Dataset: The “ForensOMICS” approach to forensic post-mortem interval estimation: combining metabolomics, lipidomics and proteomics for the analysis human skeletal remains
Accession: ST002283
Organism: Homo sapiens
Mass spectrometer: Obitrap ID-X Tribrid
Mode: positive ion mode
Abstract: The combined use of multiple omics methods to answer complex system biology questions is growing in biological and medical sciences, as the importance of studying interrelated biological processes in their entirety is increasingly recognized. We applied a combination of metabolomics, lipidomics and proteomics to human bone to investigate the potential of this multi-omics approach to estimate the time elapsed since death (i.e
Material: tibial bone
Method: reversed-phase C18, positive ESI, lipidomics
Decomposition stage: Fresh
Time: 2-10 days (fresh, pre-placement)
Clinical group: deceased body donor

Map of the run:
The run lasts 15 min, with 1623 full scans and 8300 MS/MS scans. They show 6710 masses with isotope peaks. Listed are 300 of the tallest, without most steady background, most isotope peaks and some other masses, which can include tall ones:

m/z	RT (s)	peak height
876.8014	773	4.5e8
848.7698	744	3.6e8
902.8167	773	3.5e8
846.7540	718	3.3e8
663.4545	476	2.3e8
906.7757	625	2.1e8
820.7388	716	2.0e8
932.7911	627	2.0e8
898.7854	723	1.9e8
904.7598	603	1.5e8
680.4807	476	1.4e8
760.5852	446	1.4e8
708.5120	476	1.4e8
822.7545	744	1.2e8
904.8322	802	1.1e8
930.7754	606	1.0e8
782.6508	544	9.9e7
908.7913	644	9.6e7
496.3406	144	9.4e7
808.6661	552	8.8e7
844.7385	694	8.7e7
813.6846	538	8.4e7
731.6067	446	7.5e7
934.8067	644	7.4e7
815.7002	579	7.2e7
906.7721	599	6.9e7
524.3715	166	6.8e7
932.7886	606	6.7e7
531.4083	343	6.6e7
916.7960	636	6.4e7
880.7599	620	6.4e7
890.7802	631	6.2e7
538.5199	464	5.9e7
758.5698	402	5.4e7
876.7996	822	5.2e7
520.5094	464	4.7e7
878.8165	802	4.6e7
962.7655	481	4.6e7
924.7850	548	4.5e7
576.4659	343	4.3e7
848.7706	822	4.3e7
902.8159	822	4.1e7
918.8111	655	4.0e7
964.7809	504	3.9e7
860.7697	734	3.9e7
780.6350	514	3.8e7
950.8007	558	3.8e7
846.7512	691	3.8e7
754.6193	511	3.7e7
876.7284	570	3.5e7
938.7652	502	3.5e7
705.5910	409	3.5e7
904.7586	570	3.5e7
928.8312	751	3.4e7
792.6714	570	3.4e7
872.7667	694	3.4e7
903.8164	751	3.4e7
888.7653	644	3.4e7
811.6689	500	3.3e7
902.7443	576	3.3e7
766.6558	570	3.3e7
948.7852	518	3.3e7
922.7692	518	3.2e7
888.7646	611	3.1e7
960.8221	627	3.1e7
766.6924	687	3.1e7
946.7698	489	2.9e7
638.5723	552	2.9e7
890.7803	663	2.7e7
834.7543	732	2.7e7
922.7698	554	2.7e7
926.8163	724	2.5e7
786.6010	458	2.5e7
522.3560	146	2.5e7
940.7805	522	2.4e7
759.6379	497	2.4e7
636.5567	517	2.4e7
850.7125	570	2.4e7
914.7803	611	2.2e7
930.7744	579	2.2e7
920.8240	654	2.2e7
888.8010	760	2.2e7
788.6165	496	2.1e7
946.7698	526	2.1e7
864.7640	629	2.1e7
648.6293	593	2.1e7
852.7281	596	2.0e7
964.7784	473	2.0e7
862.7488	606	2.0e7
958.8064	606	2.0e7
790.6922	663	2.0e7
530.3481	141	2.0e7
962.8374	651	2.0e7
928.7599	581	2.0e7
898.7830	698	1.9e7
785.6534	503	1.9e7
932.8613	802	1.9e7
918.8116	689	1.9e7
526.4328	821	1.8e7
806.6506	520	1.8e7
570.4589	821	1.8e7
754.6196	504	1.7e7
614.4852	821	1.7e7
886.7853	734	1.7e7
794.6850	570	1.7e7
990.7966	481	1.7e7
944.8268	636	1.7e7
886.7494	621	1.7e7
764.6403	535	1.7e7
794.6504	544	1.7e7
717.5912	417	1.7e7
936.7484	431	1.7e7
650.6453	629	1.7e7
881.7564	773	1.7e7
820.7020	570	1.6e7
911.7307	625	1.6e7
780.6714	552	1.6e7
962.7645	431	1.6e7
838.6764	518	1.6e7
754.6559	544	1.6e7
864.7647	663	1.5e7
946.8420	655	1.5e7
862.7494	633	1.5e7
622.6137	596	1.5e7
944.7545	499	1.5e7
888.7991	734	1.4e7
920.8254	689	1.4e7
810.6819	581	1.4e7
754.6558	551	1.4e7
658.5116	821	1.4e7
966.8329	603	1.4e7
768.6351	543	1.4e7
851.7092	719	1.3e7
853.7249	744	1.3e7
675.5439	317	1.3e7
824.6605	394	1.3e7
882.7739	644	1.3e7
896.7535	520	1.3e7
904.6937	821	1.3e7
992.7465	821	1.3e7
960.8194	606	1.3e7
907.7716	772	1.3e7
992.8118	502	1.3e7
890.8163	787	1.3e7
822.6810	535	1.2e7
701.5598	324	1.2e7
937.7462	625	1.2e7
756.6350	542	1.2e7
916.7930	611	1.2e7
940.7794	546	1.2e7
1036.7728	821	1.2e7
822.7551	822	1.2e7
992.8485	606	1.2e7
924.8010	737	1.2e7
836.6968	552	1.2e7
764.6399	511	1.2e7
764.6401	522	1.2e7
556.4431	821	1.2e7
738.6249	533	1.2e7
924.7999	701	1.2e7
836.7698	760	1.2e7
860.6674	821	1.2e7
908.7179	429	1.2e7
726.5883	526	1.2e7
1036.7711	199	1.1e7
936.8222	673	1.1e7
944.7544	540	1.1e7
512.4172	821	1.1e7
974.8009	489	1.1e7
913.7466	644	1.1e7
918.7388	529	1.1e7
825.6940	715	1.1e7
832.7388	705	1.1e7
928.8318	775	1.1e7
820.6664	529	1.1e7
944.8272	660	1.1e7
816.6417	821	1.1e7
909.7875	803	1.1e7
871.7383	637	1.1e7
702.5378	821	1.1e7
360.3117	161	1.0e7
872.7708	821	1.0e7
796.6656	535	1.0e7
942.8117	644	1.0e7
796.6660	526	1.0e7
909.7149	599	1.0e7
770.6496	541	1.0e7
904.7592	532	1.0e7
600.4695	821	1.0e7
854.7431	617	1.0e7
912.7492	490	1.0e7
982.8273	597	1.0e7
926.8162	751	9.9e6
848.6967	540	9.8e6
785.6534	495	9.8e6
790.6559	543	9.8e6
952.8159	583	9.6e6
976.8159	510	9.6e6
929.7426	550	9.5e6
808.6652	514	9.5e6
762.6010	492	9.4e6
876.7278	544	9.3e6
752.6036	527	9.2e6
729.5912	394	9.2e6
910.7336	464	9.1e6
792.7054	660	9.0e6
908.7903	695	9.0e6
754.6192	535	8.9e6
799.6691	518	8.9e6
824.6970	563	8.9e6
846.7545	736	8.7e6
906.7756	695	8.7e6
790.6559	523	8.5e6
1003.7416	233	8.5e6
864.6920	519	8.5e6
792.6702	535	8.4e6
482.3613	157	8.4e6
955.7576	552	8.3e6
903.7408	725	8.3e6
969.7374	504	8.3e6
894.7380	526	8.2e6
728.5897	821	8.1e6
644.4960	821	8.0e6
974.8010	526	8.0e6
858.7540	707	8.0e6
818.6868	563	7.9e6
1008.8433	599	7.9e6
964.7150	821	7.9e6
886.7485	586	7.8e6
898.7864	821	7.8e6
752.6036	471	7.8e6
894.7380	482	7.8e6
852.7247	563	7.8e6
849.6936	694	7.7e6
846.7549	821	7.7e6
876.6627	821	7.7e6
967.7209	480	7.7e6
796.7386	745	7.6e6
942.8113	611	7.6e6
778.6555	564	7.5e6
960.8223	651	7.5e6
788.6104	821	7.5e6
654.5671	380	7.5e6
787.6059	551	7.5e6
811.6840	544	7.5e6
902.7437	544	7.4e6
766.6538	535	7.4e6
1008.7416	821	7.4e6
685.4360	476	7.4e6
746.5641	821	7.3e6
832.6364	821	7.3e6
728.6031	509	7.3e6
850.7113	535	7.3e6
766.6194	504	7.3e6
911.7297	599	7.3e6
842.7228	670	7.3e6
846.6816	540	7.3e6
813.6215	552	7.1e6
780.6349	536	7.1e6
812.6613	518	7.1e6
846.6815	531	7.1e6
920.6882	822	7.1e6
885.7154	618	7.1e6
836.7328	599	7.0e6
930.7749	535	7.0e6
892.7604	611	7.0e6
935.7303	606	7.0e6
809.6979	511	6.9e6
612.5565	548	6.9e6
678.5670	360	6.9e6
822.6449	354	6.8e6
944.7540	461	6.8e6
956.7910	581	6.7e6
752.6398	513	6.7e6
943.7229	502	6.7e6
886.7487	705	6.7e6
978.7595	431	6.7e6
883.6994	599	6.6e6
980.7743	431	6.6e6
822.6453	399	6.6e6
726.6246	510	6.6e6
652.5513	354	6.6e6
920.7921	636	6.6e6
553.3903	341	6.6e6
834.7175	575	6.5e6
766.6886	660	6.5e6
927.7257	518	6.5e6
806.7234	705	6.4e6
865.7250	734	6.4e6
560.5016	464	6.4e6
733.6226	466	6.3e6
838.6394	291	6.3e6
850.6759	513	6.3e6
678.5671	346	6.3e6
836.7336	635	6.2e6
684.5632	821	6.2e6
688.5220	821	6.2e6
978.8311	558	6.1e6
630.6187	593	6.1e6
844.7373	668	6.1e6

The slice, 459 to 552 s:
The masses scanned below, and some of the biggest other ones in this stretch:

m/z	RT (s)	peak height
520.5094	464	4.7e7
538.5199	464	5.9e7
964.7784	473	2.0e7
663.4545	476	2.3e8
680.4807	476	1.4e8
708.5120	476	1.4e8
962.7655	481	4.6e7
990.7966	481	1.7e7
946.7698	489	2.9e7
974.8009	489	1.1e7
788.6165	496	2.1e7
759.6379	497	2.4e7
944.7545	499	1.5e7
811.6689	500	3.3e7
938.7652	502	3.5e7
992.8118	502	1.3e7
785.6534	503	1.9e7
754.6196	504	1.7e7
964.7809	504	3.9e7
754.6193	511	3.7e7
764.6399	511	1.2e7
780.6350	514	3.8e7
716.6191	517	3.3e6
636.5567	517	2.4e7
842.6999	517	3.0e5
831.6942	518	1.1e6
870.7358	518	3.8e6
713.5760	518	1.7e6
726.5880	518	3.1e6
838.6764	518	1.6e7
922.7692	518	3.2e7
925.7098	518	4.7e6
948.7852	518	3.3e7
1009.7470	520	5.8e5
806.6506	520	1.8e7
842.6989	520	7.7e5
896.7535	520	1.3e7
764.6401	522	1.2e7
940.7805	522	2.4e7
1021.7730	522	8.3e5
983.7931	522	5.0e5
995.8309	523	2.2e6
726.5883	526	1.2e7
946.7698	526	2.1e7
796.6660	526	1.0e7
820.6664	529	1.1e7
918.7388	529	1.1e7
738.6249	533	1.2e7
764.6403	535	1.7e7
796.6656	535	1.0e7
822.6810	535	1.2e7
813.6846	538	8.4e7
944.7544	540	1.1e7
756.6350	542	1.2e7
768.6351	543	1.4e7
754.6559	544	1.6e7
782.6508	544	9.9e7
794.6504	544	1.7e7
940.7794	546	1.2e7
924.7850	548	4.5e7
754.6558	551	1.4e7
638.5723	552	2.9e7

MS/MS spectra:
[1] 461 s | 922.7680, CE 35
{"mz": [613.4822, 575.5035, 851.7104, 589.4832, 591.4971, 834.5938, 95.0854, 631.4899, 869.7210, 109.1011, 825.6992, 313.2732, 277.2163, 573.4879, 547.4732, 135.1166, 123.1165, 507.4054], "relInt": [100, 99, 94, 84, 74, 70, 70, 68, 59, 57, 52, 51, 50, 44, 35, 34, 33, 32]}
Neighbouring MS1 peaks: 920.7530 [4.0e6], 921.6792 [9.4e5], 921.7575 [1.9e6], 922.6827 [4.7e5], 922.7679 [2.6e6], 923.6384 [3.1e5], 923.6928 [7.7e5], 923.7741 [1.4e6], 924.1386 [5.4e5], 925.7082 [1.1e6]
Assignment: Tentative composition C55H104NO9+.
Peaks: 95.0854: C7H11+ | 109.1011: C8H13+ | 123.1165: C9H15+ | 135.1166: C10H15+ | 277.2163: C18H29O2+ | 313.2732: C19H37O3+ | 507.4054: C31H55O5+ | 547.4732: C35H63O4+ | 573.4879: C37H65O4+ | 575.5035: C37H67O4+ | 589.4832: C37H65O5+ | 591.4971: C37H67O5+ | 825.6992: C53H93O6+ | 851.7104: C55H95O6+ | 869.7210: C55H97O7+ (2 H2O + NH3 lost)

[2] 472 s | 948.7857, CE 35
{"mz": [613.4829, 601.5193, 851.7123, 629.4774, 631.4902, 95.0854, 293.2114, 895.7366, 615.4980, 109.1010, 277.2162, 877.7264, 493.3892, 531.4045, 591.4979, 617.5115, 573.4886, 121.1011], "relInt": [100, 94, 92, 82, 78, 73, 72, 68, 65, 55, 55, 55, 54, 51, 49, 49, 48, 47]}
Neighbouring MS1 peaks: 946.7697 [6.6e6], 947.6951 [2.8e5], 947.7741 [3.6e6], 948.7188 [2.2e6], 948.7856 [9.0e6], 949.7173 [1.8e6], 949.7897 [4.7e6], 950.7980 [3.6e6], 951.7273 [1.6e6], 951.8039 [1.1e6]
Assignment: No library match. Formula: undetermined. Fragments with one fitting formula: 109.1010 C8H13+, 95.0854 C7H11+.

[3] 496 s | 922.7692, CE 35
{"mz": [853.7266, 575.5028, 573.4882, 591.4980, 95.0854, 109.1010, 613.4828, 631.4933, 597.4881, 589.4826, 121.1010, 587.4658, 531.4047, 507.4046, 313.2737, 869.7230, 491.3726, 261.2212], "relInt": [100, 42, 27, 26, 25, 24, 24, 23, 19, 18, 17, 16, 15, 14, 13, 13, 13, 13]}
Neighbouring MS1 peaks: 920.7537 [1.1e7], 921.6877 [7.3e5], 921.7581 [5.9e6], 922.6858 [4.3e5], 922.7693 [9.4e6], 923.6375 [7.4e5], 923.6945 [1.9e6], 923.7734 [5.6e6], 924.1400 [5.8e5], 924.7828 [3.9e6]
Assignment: Tentative composition C55H104NO9+.
Peaks: 95.0854: C7H11+ | 109.1010: C8H13+ | 261.2212: C18H29O+ | 313.2737: C19H37O3+ | 491.3726: C30H51O5+ | 507.4046: C31H55O5+ | 573.4882: C37H65O4+ | 575.5028: C37H67O4+ | 589.4826: C37H65O5+ | 591.4980: C37H67O5+ | 869.7230: C55H97O7+ (2 H2O + NH3 lost)

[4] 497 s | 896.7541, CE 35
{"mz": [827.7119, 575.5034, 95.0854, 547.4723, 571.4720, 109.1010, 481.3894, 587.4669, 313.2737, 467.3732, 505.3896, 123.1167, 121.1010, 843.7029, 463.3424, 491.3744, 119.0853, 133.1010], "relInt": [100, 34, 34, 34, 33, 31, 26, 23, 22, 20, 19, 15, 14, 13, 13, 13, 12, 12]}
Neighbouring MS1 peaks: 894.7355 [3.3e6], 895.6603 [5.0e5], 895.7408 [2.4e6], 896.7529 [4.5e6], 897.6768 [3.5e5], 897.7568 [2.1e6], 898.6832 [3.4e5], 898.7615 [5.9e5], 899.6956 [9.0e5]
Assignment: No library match. Formula: undetermined. Fragments with one fitting formula: 123.1167 C9H15+, 119.0853 C9H11+, 109.1010 C8H13+, 95.0854 C7H11+.

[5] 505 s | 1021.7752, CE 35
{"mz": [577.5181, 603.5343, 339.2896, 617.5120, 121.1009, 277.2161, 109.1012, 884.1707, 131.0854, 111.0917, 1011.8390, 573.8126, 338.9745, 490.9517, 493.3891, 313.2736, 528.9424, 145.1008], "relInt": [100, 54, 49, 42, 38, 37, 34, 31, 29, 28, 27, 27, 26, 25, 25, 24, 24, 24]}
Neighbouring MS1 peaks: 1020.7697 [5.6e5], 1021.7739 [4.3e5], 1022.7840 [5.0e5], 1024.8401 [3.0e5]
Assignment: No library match. Formula: undetermined. Fragments with one fitting formula: 145.1008 C11H13+, 131.0854 C10H11+, 111.0917 C6H11N2+, 109.1012 C8H13+.

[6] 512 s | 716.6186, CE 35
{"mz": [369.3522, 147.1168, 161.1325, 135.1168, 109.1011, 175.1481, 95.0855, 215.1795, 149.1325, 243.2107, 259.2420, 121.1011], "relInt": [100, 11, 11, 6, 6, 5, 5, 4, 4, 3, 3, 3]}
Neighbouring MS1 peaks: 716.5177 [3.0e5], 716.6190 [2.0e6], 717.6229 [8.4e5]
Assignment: Formula only (level 4): C45H78O5, [M+NH4]+.
Peaks: 95.0855: C7H11+ | 109.1011: C8H13+ | 135.1168: C10H15+ | 147.1168: C11H15+ | 161.1325: C12H17+ | 175.1481: C13H19+ | 369.3522: C27H45+

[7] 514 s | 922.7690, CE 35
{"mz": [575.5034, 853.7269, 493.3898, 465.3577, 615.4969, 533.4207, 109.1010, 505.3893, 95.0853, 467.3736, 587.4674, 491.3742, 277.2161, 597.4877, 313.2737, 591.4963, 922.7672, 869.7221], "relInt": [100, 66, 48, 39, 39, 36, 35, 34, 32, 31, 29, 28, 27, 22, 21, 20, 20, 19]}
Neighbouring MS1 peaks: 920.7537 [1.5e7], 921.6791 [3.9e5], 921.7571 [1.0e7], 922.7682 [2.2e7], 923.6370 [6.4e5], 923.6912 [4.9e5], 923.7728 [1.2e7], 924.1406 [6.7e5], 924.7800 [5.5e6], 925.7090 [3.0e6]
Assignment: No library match. Formula: undetermined. Fragments with one fitting formula: 109.1010 C8H13+, 95.0853 C7H11+.

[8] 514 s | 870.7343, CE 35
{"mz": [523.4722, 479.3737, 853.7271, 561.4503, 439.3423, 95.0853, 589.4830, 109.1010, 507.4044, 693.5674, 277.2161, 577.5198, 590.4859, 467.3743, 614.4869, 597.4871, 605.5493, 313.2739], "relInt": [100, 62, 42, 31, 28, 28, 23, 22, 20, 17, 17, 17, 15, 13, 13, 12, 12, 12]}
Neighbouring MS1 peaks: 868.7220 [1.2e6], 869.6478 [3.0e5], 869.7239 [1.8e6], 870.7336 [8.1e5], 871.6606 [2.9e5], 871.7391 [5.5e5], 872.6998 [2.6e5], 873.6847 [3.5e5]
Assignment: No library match. Formula: undetermined. Fragments with one fitting formula: 109.1010 C8H13+, 95.0853 C7H11+.

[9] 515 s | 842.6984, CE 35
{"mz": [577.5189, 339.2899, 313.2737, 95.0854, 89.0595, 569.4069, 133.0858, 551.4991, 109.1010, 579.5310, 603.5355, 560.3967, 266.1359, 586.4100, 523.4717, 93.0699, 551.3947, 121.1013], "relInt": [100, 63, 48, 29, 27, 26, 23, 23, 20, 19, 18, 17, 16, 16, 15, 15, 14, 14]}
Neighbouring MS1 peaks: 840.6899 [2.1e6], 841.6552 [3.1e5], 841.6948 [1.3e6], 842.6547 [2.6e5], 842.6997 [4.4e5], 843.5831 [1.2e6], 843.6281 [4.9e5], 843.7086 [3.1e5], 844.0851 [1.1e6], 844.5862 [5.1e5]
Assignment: Tentative composition C49H97NO7P+. This scan alone may not settle the call.
Peaks: 93.0699: C7H9+ | 95.0854: C7H11+ | 109.1010: C8H13+ | 313.2737: C19H37O3+ | 339.2899: C21H39O3+ | 523.4717: C33H63O4+ | 577.5189: C37H69O4+ | 579.5310: C37H71O4+ | 603.5355: C39H71O4+

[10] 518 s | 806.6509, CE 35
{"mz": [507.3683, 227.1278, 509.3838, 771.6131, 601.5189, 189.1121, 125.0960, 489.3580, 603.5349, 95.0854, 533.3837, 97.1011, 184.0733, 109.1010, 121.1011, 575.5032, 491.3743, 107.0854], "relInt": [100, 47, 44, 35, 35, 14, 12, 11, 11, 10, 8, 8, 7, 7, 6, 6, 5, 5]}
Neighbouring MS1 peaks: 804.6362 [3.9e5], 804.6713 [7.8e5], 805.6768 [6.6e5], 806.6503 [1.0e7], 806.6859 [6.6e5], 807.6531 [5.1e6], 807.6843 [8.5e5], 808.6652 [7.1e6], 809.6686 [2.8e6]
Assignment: Tentative composition C48H88NO8+.
Peaks: 95.0854: C7H11+ | 97.1011: C7H13+ | 107.0854: C8H11+ | 109.1010: C8H13+ | 125.0960: C8H13O+ | 189.1121: C9H17O4+ | 227.1278: C12H19O4+ | 489.3580: C30H49O5+ | 491.3743: C30H51O5+ | 507.3683: C30H51O6+ | 509.3838: C30H53O6+ | 533.3837: C32H53O6+ | 575.5032: C37H67O4+ | 601.5189: C39H69O4+ | 603.5349: C39H71O4+ | 771.6131: C48H83O7+ (H2O + NH3 lost)

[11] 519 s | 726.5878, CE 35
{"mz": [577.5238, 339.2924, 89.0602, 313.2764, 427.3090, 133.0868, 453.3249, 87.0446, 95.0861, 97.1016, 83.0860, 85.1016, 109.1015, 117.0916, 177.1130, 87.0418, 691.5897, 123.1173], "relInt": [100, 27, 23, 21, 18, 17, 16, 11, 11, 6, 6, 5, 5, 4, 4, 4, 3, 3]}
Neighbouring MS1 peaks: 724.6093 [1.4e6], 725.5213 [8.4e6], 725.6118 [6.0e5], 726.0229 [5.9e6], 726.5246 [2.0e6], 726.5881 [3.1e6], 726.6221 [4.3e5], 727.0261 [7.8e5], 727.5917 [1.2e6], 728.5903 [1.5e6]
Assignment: Ion formula C42H80NO8+; adduct and structure open. Class: Glycerolipids.
Peaks: 83.0860: C6H11+ | 85.1016: C6H13+ | 87.0446: C4H7O2+ | 95.0861: C7H11+ | 97.1016: C7H13+ | 109.1015: C8H13+ | 117.0916: C6H13O2+ | 313.2764: C22H35N+• | 339.2924: C24H37N+• | 577.5238: C40H67NO+•

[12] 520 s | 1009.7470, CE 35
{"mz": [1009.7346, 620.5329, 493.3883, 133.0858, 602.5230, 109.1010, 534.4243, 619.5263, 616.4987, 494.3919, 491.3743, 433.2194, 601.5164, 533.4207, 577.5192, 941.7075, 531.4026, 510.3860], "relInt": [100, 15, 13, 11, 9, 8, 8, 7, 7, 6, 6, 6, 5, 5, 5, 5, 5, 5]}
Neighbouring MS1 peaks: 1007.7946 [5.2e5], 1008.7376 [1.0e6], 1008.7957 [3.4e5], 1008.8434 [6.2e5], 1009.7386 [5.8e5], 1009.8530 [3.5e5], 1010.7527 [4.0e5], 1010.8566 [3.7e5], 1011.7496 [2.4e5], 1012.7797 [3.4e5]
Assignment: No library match. Formula: undetermined. Fragments with one fitting formula: 109.1010 C8H13+.

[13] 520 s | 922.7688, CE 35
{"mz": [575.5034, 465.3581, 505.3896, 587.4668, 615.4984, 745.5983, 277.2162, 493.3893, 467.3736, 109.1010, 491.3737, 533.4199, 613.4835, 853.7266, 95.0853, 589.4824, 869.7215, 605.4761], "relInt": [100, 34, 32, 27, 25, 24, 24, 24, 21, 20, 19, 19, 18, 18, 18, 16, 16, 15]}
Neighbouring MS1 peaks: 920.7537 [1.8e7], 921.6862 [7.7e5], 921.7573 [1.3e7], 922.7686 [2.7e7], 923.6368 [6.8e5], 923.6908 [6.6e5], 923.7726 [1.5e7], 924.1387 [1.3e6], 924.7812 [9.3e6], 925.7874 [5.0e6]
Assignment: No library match. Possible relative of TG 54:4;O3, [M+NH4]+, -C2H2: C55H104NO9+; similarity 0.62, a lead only. Formula: undetermined. Fragments with one fitting formula: 109.1010 C8H13+, 95.0853 C7H11+.

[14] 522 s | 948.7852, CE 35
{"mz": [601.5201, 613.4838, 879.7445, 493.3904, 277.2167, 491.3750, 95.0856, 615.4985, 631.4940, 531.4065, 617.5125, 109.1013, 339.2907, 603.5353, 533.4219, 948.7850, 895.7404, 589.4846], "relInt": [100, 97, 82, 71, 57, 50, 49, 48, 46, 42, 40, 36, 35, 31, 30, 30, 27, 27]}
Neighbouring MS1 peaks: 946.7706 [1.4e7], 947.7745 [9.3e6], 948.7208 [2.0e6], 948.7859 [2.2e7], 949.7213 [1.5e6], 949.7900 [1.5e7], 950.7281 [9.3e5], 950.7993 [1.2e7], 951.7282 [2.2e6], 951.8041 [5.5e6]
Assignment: Tentative composition C57H106NO9+.
Peaks: 95.0856: C7H11+ | 109.1013: C8H13+ | 277.2167: C18H29O2+ | 339.2907: C21H39O3+ | 531.4065: C33H55O5+ | 533.4219: C33H57O5+ | 589.4846: C37H65O5+ | 601.5201: C39H69O4+ | 603.5353: C39H71O4+ | 615.4985: C39H67O5+ | 617.5125: C39H69O5+ | 631.4940: C39H67O6+ | 895.7404: C57H99O7+ (2 H2O + NH3 lost) | 948.7850: C57H106NO9+ (precursor)

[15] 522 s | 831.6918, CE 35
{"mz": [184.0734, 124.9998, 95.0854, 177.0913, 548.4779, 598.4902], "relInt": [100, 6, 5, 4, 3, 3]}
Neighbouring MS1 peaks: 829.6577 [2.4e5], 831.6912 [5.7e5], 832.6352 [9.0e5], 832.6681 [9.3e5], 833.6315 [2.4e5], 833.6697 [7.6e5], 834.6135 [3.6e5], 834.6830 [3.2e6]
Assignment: C47H96N2O7P+; most likely C47H95N2O7P as [M+H]+. No structure assigned. This scan alone may not settle the call.
Peaks: 95.0854: C7H11+ | 124.9998: C2H6O4P+ | 184.0734: C5H15NO4P+

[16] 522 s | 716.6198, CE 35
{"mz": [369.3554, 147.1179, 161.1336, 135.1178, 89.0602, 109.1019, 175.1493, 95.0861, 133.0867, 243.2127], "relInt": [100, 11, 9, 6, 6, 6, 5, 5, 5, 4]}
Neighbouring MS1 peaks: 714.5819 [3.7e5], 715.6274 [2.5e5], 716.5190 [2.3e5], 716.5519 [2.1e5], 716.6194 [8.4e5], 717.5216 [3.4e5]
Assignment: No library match. Formula: undetermined. Fragments with one fitting formula: 109.1019 C8H13+, 89.0602 C4H9O2+.

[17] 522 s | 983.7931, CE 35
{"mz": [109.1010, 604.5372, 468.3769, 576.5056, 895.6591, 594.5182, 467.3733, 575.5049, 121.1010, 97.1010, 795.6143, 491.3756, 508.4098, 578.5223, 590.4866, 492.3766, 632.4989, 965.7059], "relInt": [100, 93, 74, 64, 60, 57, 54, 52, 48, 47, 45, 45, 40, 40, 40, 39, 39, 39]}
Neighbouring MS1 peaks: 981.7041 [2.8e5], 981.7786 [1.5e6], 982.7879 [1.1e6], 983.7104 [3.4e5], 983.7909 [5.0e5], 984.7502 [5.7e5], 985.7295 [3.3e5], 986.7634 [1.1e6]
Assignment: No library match. Formula: undetermined. Fragments with one fitting formula: 109.1010 C8H13+, 97.1010 C7H13+.

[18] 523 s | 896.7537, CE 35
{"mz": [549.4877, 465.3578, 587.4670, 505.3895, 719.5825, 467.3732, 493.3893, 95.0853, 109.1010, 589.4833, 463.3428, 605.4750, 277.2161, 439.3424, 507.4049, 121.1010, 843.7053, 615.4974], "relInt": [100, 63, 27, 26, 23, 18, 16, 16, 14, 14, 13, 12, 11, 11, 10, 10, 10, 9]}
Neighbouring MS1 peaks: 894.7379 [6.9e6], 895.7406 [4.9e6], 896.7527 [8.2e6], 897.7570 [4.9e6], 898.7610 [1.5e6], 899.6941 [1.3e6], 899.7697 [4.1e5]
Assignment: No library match. Formula: undetermined. Fragments with one fitting formula: 109.1010 C8H13+, 95.0853 C7H11+.

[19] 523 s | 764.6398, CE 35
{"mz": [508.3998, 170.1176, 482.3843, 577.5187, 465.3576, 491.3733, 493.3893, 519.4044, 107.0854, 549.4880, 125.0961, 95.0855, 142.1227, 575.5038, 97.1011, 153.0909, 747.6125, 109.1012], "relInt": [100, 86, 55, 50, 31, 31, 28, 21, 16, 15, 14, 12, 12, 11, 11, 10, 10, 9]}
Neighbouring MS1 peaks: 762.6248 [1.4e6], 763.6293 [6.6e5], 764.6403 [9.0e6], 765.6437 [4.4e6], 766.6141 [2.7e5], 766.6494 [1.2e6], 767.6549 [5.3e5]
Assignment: C46H86NO7+; most likely C46H85NO7 as [M+H]+. No structure assigned. Class: Glycerolipids.
Possible structures for C46H85NO7 [M+H]+ (probability): CCCCCCCCC=CCCCCCCCC(=O)OC(COC(=O)CCCCCCCCCCCCCCC)COC(=O)CCCCCCCC(N)=O (in silico), p=0.08 | CCCCCCCCC=CCCCCCCCC(=O)OCC(COC(=O)CCCCCCCCCCCCCCC)OC(=O)CCCCCCCC(N)=O (in silico), p=0.05 | CCCCCCCCC=CCCCCCCCC(=O)OCC(COC(=O)CCCCCCCC(N)=O)OC(=O)CCCCCCCCCCCCCCC (in silico), p=0.03 | none of these, p=0.84
Peaks: 95.0855: C7H11+ | 97.1011: C7H13+ | 107.0854: C8H11+ | 109.1012: C8H13+ | 125.0961: C8H13O+ | 142.1227: C8H16NO+ | 153.0909: C9H13O2+ | 170.1176: C9H16NO2+ | 465.3576: C28H49O5+ | 482.3843: C28H52NO5+ | 491.3733: C30H51O5+ | 493.3893: C30H53O5+ | 508.3998: C30H54NO5+ | 519.4044: C32H55O5+ | 549.4880: C35H65O4+ | 575.5038: C37H67O4+ (C9H19NO3 lost) | 577.5187: C37H69O4+ (C9H17NO3 lost) | 747.6125: C46H83O7+ (NH3 lost)

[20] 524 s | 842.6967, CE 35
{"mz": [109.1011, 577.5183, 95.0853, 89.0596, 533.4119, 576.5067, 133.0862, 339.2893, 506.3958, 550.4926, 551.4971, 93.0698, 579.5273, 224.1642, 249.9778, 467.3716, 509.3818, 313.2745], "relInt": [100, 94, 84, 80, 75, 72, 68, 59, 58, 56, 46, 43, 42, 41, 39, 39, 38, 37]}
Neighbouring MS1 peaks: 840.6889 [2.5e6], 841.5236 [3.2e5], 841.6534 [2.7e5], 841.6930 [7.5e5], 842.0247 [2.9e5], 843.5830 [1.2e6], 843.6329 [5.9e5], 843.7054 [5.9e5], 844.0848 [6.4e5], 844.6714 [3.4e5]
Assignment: Tentative composition C49H97NO7P+. This scan alone may not settle the call.
Peaks: 93.0698: C7H9+ | 95.0853: C7H11+ | 109.1011: C8H13+ | 224.1642: C13H22NO2+ | 313.2745: C19H37O3+ | 339.2893: C21H39O3+ | 506.3958: C27H57NO5P+ | 550.4926: C31H69NO4P+ | 577.5183: C37H69O4+

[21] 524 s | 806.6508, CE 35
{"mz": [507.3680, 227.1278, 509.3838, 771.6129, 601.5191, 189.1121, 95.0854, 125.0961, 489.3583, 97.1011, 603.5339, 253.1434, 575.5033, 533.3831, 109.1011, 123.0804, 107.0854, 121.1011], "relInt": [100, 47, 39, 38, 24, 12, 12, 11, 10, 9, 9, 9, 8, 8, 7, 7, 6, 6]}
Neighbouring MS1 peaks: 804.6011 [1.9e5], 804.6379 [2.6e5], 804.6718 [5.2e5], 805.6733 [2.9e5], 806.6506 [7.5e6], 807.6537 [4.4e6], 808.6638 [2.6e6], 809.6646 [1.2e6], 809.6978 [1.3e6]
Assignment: Tentative composition C48H88NO8+.
Peaks: 95.0854: C7H11+ | 97.1011: C7H13+ | 107.0854: C8H11+ | 109.1011: C8H13+ | 123.0804: C8H11O+ | 125.0961: C8H13O+ | 189.1121: C9H17O4+ | 227.1278: C12H19O4+ | 253.1434: C14H21O4+ | 489.3583: C30H49O5+ | 507.3680: C30H51O6+ | 509.3838: C30H53O6+ | 533.3831: C32H53O6+ | 575.5033: C37H67O4+ | 601.5191: C39H69O4+ | 603.5339: C39H71O4+ | 771.6129: C48H83O7+ (H2O + NH3 lost)

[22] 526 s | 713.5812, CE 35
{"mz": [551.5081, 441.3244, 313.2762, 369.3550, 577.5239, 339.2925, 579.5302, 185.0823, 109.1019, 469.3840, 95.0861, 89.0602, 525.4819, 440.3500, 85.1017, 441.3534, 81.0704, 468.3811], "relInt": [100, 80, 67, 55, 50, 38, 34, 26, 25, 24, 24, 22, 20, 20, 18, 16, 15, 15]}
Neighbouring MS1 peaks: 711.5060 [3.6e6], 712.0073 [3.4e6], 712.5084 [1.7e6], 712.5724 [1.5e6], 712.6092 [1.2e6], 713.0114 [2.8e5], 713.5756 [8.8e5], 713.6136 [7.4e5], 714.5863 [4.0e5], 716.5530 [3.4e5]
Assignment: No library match. Formula: undetermined. Fragments with one fitting formula: 109.1019 C8H13+, 95.0861 C7H11+, 89.0602 C4H9O2+, 85.1017 C6H13+, 81.0704 C6H9+. The spectrum may be mixed.

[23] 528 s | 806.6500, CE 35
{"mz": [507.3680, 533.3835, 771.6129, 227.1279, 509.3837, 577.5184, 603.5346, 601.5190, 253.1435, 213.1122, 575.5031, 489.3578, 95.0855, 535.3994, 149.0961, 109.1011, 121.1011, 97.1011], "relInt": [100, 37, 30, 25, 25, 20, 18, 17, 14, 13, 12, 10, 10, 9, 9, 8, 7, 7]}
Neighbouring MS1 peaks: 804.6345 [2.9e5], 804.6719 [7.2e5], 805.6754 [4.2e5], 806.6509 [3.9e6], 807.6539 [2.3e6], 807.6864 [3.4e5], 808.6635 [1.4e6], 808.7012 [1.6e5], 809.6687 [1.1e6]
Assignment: Tentative composition C48H88NO8+.
Peaks: 95.0855: C7H11+ | 97.1011: C7H13+ | 109.1011: C8H13+ | 149.0961: C10H13O+ | 213.1122: C11H17O4+ | 227.1279: C12H19O4+ | 253.1435: C14H21O4+ | 489.3578: C30H49O5+ | 507.3680: C30H51O6+ | 509.3837: C30H53O6+ | 533.3835: C32H53O6+ | 535.3994: C32H55O6+ | 575.5031: C37H67O4+ | 577.5184: C37H69O4+ | 601.5190: C39H69O4+ | 603.5346: C39H71O4+ | 771.6129: C48H83O7+ (H2O + NH3 lost)

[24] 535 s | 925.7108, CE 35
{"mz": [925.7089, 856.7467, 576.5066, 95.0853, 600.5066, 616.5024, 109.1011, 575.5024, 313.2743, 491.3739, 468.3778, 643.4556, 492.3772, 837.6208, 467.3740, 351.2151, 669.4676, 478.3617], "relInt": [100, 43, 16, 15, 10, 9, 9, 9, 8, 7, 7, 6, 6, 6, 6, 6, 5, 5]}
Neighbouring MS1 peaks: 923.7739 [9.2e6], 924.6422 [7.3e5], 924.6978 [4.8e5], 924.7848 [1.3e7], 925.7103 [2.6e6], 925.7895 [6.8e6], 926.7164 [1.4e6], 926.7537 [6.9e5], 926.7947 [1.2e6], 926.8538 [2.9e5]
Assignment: Tentative composition C55H98NaO9+. Another ion of the same compound would help confirm this. The spectrum may be mixed.
Peaks: 95.0853: C7H11+ | 109.1011: C8H13+ | 313.2743: C19H37O3+ | 467.3740: C28H51O5+ | 491.3739: C30H51O5+ | 669.4676: C39H66NaO7+ | 837.6208: C50H86NaO8+ (C5H12O lost) | 925.7089: C55H98NaO9+ (precursor)

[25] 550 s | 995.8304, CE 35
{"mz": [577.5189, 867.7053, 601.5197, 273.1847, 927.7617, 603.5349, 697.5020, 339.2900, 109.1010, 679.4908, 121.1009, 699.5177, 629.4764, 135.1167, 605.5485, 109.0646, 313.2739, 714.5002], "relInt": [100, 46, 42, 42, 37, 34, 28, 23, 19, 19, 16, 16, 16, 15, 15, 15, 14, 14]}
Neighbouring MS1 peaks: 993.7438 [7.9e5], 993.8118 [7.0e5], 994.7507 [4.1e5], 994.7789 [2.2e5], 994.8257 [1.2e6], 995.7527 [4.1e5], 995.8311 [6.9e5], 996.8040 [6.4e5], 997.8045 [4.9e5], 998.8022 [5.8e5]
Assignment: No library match. Formula: undetermined. Fragments with one fitting formula: 135.1167 C10H15+, 109.1010 C8H13+.

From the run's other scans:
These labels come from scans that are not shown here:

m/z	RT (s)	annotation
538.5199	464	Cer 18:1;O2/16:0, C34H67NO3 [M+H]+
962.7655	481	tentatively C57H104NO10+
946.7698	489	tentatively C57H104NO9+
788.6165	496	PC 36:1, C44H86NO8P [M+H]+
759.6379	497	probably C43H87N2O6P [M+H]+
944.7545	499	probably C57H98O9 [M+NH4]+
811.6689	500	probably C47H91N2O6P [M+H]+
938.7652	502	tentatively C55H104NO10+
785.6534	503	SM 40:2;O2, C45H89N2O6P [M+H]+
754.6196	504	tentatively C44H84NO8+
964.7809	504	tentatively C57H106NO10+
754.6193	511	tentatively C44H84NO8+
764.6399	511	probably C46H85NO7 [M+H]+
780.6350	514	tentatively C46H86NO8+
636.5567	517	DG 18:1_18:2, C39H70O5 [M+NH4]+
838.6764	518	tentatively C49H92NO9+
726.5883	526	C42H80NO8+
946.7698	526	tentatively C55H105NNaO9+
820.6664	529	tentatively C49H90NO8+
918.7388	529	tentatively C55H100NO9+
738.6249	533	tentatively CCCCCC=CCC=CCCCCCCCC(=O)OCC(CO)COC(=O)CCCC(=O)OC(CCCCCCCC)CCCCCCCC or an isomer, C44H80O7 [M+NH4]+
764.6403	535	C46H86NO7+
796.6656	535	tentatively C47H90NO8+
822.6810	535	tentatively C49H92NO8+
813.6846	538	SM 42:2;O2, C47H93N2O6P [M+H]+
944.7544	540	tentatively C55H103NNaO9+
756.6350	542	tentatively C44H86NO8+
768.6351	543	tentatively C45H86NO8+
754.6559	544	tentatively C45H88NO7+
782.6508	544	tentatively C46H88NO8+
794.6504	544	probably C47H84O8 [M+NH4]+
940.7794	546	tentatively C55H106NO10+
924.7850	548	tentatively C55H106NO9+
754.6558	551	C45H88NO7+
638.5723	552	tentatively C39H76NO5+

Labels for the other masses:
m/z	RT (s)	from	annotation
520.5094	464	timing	probably [M+H-H2O]+ of the molecule that gives 538.5199 (Cer 18:1;O2/16:0)
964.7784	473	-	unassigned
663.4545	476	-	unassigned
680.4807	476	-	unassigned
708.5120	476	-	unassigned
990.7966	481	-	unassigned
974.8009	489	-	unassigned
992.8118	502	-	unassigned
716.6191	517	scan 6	probably C45H78O5 [M+NH4]+
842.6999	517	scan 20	tentatively C49H97NO7P+
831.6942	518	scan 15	probably C47H95N2O7P [M+H]+
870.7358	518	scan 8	unassigned
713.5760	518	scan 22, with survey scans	probably an isotope peak of 712.5727
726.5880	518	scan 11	C42H80NO8+
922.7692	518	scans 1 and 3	tentatively C55H104NO9+
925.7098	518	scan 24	tentatively C55H98NaO9+ (the spectrum may be mixed)
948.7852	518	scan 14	tentatively C57H106NO9+
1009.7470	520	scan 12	unassigned
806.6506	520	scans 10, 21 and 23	tentatively C48H88NO8+
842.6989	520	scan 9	tentatively C49H97NO7P+
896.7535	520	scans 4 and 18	unassigned
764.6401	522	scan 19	probably C46H85NO7 [M+H]+
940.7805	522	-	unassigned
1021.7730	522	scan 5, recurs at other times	unassigned (perhaps background, or a peak's tail)
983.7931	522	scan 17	unassigned
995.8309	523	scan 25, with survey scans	probably an isotope peak of 994.8264
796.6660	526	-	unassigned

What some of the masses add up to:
- At 464 s, 2 masses probably come from one molecule, Cer 18:1;O2/16:0 (C34H67NO3): 538.5199 [M+H]+ and 520.5094 [M+H-H2O]+.